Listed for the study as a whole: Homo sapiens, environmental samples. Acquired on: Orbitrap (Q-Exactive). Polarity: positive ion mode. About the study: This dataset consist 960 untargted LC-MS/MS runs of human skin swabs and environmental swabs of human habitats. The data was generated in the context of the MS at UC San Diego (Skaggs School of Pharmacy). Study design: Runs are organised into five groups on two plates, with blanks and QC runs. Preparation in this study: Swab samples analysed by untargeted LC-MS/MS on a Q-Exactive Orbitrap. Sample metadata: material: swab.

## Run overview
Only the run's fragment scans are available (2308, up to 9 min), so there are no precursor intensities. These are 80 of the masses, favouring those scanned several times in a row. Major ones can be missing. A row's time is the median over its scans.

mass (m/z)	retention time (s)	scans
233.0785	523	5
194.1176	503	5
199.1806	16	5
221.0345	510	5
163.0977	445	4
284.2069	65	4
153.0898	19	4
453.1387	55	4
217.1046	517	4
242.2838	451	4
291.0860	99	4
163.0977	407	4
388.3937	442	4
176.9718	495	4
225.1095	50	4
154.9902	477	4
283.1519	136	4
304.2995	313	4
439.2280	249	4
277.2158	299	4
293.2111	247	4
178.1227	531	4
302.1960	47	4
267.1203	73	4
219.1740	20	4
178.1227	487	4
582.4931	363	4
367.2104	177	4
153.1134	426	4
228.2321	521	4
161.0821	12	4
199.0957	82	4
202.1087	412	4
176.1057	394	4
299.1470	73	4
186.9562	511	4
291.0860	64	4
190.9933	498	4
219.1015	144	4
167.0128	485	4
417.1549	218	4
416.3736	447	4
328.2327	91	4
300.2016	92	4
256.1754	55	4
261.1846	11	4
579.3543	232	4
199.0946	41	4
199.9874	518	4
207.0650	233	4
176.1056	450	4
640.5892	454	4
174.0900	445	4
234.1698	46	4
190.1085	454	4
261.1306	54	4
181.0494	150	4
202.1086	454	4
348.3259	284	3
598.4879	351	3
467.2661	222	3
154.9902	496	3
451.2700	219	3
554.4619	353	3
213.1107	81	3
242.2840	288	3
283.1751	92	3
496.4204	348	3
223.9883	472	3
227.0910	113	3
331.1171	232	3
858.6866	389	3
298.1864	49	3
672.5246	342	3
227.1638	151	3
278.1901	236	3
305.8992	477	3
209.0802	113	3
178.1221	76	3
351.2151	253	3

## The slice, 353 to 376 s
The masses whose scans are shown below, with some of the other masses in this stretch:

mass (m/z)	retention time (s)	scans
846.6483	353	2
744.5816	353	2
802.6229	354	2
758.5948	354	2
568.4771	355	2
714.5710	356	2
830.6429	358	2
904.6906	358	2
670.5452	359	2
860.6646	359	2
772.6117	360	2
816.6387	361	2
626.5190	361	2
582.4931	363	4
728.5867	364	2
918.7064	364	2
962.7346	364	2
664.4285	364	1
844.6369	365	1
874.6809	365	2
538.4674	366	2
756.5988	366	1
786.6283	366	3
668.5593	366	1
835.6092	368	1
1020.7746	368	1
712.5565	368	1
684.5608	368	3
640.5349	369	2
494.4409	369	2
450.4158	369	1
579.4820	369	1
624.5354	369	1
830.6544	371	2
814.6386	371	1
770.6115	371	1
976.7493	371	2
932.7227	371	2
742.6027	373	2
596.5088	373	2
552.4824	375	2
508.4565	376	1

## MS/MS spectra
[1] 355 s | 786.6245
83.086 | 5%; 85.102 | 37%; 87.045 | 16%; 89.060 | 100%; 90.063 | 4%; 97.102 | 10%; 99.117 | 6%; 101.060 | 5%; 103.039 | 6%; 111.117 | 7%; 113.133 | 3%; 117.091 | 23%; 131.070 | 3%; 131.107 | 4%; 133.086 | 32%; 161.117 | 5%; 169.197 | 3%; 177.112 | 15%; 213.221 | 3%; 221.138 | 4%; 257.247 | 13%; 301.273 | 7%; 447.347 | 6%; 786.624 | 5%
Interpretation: Tentatively CCCCCCCCCCCCCCOCC(C)OCC(C)OCC(C)OCC(C)OCC(C)OCCOCCOCCOCCOCCOCCO or a related isomer (C41H84O12, [M+NH4]+). (p = 0.51). Class: Organooxygen compounds.
Candidates for C41H84O12 [M+NH4]+, with the chance of each:
CCCCCCCCCCCCCCOCC(C)OCC(C)OCC(C)OCC(C)OCC(C)OCCOCCOCCOCCOCCOCCO: 0.12
something else: 0.88
Peak assignments:
83.086 C6H11+
85.102 C6H13+
87.045 C4H7O2+
97.102 C7H13+
99.117 C7H15+
101.060 C5H9O2+
103.039 C4H7O3+
111.117 C8H15+
117.091 C6H13O2+
131.107 C7H15O2+
161.117 C8H17O3+
257.247 C16H33O2+
301.273 C18H37O3+
786.624 precursor

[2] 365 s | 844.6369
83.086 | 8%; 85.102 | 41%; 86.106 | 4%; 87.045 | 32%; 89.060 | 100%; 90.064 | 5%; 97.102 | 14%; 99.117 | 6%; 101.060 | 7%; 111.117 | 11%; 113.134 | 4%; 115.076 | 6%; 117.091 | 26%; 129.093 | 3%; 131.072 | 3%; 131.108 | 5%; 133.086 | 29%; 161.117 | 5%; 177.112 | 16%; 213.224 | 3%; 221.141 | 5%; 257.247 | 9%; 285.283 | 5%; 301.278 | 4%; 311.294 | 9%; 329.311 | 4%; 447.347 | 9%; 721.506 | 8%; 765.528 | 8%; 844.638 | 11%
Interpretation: Small ions: 117.091 C6H13O2+, 115.076 C6H11O2+, 111.117 C8H15+, 101.060 C5H9O2+, 99.117 C7H15+, 97.102 C7H13+, 89.060 C4H9O2+, 87.045 C4H7O2+, 85.102 C6H13+, 83.086 C6H11+.

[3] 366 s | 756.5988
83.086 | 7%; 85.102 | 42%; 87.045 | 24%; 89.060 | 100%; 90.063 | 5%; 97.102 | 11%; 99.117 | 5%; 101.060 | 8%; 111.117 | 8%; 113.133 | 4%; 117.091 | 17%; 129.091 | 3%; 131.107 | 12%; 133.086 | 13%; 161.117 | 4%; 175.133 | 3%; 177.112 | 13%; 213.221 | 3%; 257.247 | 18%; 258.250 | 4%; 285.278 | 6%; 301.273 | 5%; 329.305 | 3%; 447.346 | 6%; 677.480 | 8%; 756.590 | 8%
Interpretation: Candidate ion formulas, none certain: C43H82NO9+, score 0.81. Top candidate: [M+H]+ of C43H81NO9. Under C43H82NO9+: fragment formulas: 301.273 C18H37O3+, 285.278 C18H37O2+, 257.247 C16H33O2+, 131.107 C7H15O2+, 117.091 C6H13O2+, 111.117 C8H15+, 101.060 C5H9O2+, 99.117 C7H15+, 97.102 C7H13+, 87.045 C4H7O2+, 85.102 C6H13+, 83.086 C6H11+.

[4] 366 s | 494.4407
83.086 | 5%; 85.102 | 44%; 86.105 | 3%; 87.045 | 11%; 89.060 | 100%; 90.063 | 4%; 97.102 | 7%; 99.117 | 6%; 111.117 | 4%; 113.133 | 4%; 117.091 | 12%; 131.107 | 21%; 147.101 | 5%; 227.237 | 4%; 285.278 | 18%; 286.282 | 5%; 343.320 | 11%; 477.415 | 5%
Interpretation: Tentatively CCCCCCCCCCCCCCOCC(C)OCC(C)OCC(C)OCCOCCO or a related isomer (C27H56O6, [M+NH4]+). (p = 0.51).
Candidates for C27H56O6 [M+NH4]+, with the chance of each:
CCCCCCCCCCCCCCOCC(C)OCC(C)OCC(C)OCCOCCO: 0.25
CCCCCCCCCCCCCCOCCOCCOCC(C)OCCOCCOCC (in silico): 0.04
something else: 0.71
Peak assignments:
83.086 C6H11+
85.102 C6H13+
87.045 C4H7O2+
97.102 C7H13+
99.117 C7H15+
111.117 C8H15+
117.091 C6H13O2+
131.107 C7H15O2+
147.101 C7H15O3+
477.415 C27H57O6+ loss of NH3

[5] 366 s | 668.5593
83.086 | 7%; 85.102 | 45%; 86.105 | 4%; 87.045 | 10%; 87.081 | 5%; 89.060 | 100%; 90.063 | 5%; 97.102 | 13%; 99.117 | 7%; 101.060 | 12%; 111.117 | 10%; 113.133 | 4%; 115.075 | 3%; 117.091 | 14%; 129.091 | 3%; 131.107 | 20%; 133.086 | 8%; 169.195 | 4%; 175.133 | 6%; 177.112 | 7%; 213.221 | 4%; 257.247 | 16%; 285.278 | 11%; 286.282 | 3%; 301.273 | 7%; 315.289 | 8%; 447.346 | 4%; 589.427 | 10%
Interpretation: Small ions: 131.107 C7H15O2+, 117.091 C6H13O2+, 111.117 C8H15+, 101.060 C5H9O2+, 99.117 C7H15+, 97.102 C7H13+, 89.060 C4H9O2+, 87.045 C4H7O2+, 85.102 C6H13+, 83.086 C6H11+. Candidate ion formulas, none certain: C43H74NO4+, score 0.48.

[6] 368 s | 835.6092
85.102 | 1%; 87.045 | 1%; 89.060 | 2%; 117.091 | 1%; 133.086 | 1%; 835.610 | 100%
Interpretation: Ion C43H88NaO13+, likely [M+Na]+ of C43H88O13; structure open. (p = 0.87). Class: Organooxygen compounds. Another ion of the same compound would help confirm this.
Peak assignments:
87.045 C4H7O2+
89.060 C4H9O2+
117.091 C6H13O2+
835.610 precursor

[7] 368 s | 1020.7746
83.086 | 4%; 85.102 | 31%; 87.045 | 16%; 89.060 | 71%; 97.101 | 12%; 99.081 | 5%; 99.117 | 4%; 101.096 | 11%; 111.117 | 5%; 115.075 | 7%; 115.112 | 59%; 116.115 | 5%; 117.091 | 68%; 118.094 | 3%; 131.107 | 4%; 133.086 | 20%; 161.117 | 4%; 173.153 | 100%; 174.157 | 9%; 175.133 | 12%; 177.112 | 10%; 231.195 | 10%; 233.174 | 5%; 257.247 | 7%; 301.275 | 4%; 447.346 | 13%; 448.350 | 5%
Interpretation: Ion formula probably C52H110NO17+. (p = 0.55).
Candidates for C52H106O17 [M+NH4]+, with the chance of each:
CCCCOCC(C)OCC(C)OCC(C)OCC(C)OCC(C)OCC(C)OCC(C)OCC(C)OCC(C)OCC(C)OCC(C)OCC(C)OCC(C)OCC(C)OCC(C)OCC(C)O: 0.31
something else: 0.69
Peak assignments:
83.086 C6H11+
85.102 C6H13+
87.045 C4H7O2+
89.060 C4H9O2+
97.101 C7H13+
99.081 C6H11O+
101.096 C6H13O+
111.117 C8H15+
115.075 C6H11O2+
115.112 C7H15O+
117.091 C6H13O2+
161.117 C8H17O3+
173.153 C10H21O2+
175.133 C9H19O3+
177.112 C8H17O4+
231.195 C13H27O3+
257.247 C16H33O2+
447.346 C28H47O4+

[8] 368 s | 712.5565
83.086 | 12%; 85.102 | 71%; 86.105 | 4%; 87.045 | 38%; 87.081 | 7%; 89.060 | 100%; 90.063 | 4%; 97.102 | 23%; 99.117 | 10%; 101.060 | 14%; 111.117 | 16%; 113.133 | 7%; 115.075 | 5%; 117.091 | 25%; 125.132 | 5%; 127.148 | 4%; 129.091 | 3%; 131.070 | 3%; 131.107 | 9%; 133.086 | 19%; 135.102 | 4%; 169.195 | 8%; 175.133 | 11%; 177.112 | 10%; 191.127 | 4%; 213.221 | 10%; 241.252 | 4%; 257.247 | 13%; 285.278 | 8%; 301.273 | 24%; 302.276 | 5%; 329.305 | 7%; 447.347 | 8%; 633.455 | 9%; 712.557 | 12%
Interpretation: Ion C37H78NO11+, likely [M+NH4]+ of C37H74O11; structure open. (p = 0.86).
Peak assignments:
83.086 C6H11+
85.102 C6H13+
87.045 C4H7O2+
87.081 C5H11O+
97.102 C7H13+
99.117 C7H15+
101.060 C5H9O2+
111.117 C8H15+
113.133 C8H17+
115.075 C6H11O2+
117.091 C6H13O2+
125.132 C9H17+
127.148 C9H19+
131.107 C7H15O2+
169.195 C12H25+
175.133 C9H19O3+
213.221 C14H29O+
257.247 C16H33O2+
285.278 C18H37O2+
301.273 C18H37O3+
329.305 C20H41O3+
712.557 precursor

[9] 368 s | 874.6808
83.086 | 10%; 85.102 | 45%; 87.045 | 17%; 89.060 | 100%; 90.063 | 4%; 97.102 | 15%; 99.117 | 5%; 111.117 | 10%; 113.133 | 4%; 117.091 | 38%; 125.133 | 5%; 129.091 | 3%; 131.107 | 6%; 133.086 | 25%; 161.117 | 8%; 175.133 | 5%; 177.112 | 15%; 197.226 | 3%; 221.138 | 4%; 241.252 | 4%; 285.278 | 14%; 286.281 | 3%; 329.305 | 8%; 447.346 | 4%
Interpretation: Ion C45H96NO14+, likely [M+NH4]+ of C45H92O14; structure open. (p = 0.71).
Peak assignments:
83.086 C6H11+
85.102 C6H13+
87.045 C4H7O2+
89.060 C4H9O2+
97.102 C7H13+
99.117 C7H15+
111.117 C8H15+
117.091 C6H13O2+
125.133 C9H17+
131.107 C7H15O2+
161.117 C8H17O3+
175.133 C9H19O3+
177.112 C8H17O4+
221.138 C10H21O5+
241.252 C16H33O+
285.278 C18H37O2+
329.305 C20H41O3+

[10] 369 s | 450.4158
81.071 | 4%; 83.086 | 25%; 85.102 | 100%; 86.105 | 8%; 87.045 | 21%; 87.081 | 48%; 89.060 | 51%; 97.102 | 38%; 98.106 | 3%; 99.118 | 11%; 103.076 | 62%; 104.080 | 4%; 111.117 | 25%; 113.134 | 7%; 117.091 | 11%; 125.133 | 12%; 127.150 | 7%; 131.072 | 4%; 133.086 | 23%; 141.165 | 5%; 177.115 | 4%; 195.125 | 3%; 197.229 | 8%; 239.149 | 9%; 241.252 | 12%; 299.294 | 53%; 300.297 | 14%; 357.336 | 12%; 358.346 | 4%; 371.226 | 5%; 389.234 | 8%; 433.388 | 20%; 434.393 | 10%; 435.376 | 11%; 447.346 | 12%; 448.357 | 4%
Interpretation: Ion C25H56NO5+, likely [M+NH4]+ of C25H52O5; structure open. (p = 0.85).
Peak assignments:
83.086 C6H11+
85.102 C6H13+
87.045 C4H7O2+
87.081 C5H11O+
97.102 C7H13+
103.076 C5H11O2+
111.117 C8H15+
117.091 C6H13O2+
125.133 C9H17+
241.252 C16H33O+
357.336 C22H45O3+
433.388 C25H53O5+ loss of NH3

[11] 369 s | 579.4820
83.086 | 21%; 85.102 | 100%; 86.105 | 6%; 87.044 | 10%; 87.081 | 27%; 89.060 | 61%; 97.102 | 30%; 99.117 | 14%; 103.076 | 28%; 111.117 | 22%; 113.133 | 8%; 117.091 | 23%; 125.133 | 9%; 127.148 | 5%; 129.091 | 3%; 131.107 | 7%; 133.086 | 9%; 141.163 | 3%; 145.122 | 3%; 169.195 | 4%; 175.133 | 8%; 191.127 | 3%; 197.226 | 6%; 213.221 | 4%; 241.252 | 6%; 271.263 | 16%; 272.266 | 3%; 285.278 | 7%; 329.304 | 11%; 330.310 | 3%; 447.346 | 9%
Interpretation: Tentatively CCCCCCCCCCCCCCOCC(C)OCC(C)OCC(C)OCC(C)OCCOCCOCCO or a related isomer (C32H66O8, [M+H]+). (p = 0.51). Class: Organooxygen compounds.
Candidates for C32H66O8 [M+H]+, with the chance of each:
CCCCCCCCCCCCCCOCC(C)OCC(C)OCC(C)OCC(C)OCCOCCOCCO: 0.38
CCCCCCCCCCCCCOCC(C)OCC(C)OCC(C)OCC(C)OCC(C)OCCOCCO: 0.08
something else: 0.54
Peak assignments:
83.086 C6H11+
85.102 C6H13+
87.044 C4H7O2+
87.081 C5H11O+
97.102 C7H13+
99.117 C7H15+
103.076 C5H11O2+
111.117 C8H15+
113.133 C8H17+
117.091 C6H13O2+
125.133 C9H17+
127.148 C9H19+
131.107 C7H15O2+
169.195 C12H25+
175.133 C9H19O3+
197.226 C14H29+
213.221 C14H29O+
241.252 C16H33O+
271.263 C17H35O2+
285.278 C18H37O2+
329.304 C20H41O3+

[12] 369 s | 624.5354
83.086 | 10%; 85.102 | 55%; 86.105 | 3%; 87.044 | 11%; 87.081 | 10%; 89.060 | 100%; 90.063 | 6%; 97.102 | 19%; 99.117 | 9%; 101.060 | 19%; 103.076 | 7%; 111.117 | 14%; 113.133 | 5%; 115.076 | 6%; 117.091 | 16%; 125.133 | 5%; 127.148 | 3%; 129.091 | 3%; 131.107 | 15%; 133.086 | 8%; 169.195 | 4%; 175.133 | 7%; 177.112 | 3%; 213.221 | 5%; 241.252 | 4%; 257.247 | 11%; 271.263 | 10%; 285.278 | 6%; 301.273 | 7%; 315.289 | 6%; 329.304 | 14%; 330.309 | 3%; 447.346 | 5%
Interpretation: Candidate ion formulas, none certain: C41H70NO3+, score 0.83. Under C41H70NO3+: fragments: 329.304 C20H41O3+, 315.289 C19H39O3+, 301.273 C18H37O3+, 285.278 C18H37O2+, 271.263 C17H35O2+, 257.247 C16H33O2+, 241.252 C16H33O+, 213.221 C14H29O+, 175.133 C9H19O3+, 169.195 C12H25+, 131.107 C7H15O2+, 125.133 C9H17+, 117.091 C6H13O2+, 115.076 C6H11O2+, 113.133 C8H17+, 111.117 C8H15+, 103.076 C5H11O2+, 101.060 C5H9O2+, 99.117 C7H15+, 97.102 C7H13+, 87.081 C5H11O+, 87.044 C4H7O2+, 85.102 C6H13+, 83.086 C6H11+.

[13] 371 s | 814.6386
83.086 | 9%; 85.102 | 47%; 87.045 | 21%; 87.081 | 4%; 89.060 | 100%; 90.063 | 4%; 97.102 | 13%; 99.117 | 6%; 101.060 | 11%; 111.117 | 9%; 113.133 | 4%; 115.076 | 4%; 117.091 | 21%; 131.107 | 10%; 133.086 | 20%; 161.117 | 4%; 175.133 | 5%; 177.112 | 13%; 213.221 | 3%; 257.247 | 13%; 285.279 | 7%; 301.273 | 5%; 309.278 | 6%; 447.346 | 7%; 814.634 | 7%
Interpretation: Small ions: 131.107 C7H15O2+, 117.091 C6H13O2+, 111.117 C8H15+, 101.060 C5H9O2+, 99.117 C7H15+, 97.102 C7H13+, 89.060 C4H9O2+, 87.045 C4H7O2+, 85.102 C6H13+, 83.086 C6H11+.

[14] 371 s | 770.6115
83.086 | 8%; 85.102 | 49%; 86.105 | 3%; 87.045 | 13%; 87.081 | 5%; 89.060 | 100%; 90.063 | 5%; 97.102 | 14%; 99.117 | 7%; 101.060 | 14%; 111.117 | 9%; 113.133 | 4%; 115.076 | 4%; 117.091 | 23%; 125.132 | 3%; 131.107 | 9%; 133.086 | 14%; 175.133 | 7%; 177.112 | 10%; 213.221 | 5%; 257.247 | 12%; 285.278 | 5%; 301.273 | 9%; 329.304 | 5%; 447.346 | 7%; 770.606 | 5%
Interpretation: Small ions: 117.091 C6H13O2+, 111.117 C8H15+, 101.060 C5H9O2+, 99.117 C7H15+, 97.102 C7H13+, 89.060 C4H9O2+, 87.045 C4H7O2+, 85.102 C6H13+, 83.086 C6H11+.

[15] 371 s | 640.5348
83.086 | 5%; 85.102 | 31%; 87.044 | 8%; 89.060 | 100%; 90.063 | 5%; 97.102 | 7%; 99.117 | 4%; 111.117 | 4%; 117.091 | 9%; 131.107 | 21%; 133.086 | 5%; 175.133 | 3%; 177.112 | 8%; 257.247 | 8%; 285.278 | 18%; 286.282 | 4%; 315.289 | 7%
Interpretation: Ion C34H74NO9+, likely [M+NH4]+ of C34H70O9; structure open. (p = 0.96).
Candidates for C34H70O9 [M+NH4]+, with the chance of each:
CCCCCCCCCCCCOCC(C)OCC(C)OCC(C)OCC(C)OCC(C)OCC(C)OCCOCCO: 0.10
something else: 0.90
Peak assignments:
83.086 C6H11+
85.102 C6H13+
87.044 C4H7O2+
97.102 C7H13+
99.117 C7H15+
111.117 C8H15+
117.091 C6H13O2+
131.107 C7H15O2+
257.247 C16H33O2+
285.278 C18H37O2+
315.289 C19H39O3+

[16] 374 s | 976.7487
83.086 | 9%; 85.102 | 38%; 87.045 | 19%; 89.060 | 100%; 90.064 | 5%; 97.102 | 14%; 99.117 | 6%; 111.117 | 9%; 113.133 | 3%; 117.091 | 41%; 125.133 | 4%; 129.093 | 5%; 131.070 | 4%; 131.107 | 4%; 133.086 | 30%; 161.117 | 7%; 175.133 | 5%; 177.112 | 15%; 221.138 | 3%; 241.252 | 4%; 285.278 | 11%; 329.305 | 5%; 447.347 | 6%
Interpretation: Small ions: 117.091 C6H13O2+, 111.117 C8H15+, 99.117 C7H15+, 97.102 C7H13+, 89.060 C4H9O2+, 87.045 C4H7O2+, 85.102 C6H13+, 83.086 C6H11+.

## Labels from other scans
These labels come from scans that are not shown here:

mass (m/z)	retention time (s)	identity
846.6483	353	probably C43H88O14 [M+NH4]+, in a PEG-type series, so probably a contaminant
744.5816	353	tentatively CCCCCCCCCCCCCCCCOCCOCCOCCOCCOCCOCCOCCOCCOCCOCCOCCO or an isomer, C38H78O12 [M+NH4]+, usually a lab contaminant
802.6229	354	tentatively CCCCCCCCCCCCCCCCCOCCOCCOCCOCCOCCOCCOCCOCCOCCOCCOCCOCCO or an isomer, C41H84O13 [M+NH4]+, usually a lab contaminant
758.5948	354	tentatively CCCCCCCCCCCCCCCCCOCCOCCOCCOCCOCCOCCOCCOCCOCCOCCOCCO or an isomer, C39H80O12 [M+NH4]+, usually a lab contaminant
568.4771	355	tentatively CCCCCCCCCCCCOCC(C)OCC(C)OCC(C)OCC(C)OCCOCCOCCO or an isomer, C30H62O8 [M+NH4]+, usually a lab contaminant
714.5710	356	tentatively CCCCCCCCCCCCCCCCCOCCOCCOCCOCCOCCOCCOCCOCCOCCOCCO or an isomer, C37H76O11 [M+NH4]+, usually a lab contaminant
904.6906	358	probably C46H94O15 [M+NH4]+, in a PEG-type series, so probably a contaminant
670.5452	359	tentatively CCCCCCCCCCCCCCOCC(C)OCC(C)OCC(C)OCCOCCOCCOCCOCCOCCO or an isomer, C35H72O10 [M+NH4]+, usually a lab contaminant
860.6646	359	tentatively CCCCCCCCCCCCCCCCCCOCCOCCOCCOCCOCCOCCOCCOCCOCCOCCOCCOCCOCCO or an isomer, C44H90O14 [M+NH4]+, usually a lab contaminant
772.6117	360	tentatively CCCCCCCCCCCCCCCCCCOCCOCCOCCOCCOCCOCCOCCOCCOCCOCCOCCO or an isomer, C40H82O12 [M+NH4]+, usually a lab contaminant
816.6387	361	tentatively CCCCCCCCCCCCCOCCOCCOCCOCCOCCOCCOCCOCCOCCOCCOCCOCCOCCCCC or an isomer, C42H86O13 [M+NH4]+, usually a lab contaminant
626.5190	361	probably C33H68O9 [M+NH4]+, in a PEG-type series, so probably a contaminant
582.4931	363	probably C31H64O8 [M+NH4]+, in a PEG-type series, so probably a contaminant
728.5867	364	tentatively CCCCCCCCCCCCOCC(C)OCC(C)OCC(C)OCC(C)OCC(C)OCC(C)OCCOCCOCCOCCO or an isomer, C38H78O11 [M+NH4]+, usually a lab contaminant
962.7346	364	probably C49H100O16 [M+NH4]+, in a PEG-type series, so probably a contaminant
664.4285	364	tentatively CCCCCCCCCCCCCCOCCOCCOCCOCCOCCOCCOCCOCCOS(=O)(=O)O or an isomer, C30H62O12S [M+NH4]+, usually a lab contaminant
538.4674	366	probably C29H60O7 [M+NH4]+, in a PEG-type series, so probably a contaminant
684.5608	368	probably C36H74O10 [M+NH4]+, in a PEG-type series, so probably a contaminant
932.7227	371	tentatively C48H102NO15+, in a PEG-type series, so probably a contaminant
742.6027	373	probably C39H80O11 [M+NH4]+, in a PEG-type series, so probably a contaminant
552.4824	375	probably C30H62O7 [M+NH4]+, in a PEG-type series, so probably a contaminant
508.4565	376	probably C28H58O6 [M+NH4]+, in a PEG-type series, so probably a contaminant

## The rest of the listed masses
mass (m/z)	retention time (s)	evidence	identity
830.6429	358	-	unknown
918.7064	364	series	probably an ethoxylated polymer, in a series with steps of C2H4O
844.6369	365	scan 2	unknown
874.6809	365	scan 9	probably C45H92O14 [M+NH4]+, in a PEG-type series, so probably a contaminant
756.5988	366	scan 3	unknown
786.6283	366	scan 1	tentatively CCCCCCCCCCCCCCOCC(C)OCC(C)OCC(C)OCC(C)OCC(C)OCCOCCOCCOCCOCCOCCO or an isomer, C41H84O12 [M+NH4]+, usually a lab contaminant
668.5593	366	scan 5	unknown
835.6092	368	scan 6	probably C43H88O13 [M+Na]+
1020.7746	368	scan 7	tentatively C52H110NO17+, in a PEG-type series, so probably a contaminant
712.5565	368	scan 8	probably C37H74O11 [M+NH4]+
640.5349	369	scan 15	probably C34H70O9 [M+NH4]+, in a PEG-type series, so probably a contaminant
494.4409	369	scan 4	tentatively CCCCCCCCCCCCCCOCC(C)OCC(C)OCC(C)OCCOCCO or an isomer, C27H56O6 [M+NH4]+, usually a lab contaminant
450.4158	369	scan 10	probably C25H52O5 [M+NH4]+, in a PEG-type series, so probably a contaminant
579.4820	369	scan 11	tentatively CCCCCCCCCCCCCCOCC(C)OCC(C)OCC(C)OCC(C)OCCOCCOCCO or an isomer, C32H66O8 [M+H]+, usually a lab contaminant
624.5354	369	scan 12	unknown
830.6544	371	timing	probably [M+NH4]+ of the molecule that gives 835.6092 (C43H88O13)
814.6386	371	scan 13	unknown
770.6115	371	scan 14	unknown
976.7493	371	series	probably an ethoxylated polymer, in a series with steps of C2H4O
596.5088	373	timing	probably [M+NH4]+ of the molecule that gives 579.4820 (C32H66O8), usually a lab contaminant

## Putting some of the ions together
- At 368 s, 2 masses probably come from one molecule, C43H88O13: 835.6092 [M+Na]+ and 830.6544 [M+NH4]+.
- At 369 s, 2 masses probably come from one molecule, tentatively CCCCCCCCCCCCCCOCC(C)OCC(C)OCC(C)OCC(C)OCCOCCOCCO or an isomer (C32H66O8), usually a lab contaminant: 579.4820 [M+H]+ and 596.5088 [M+NH4]+.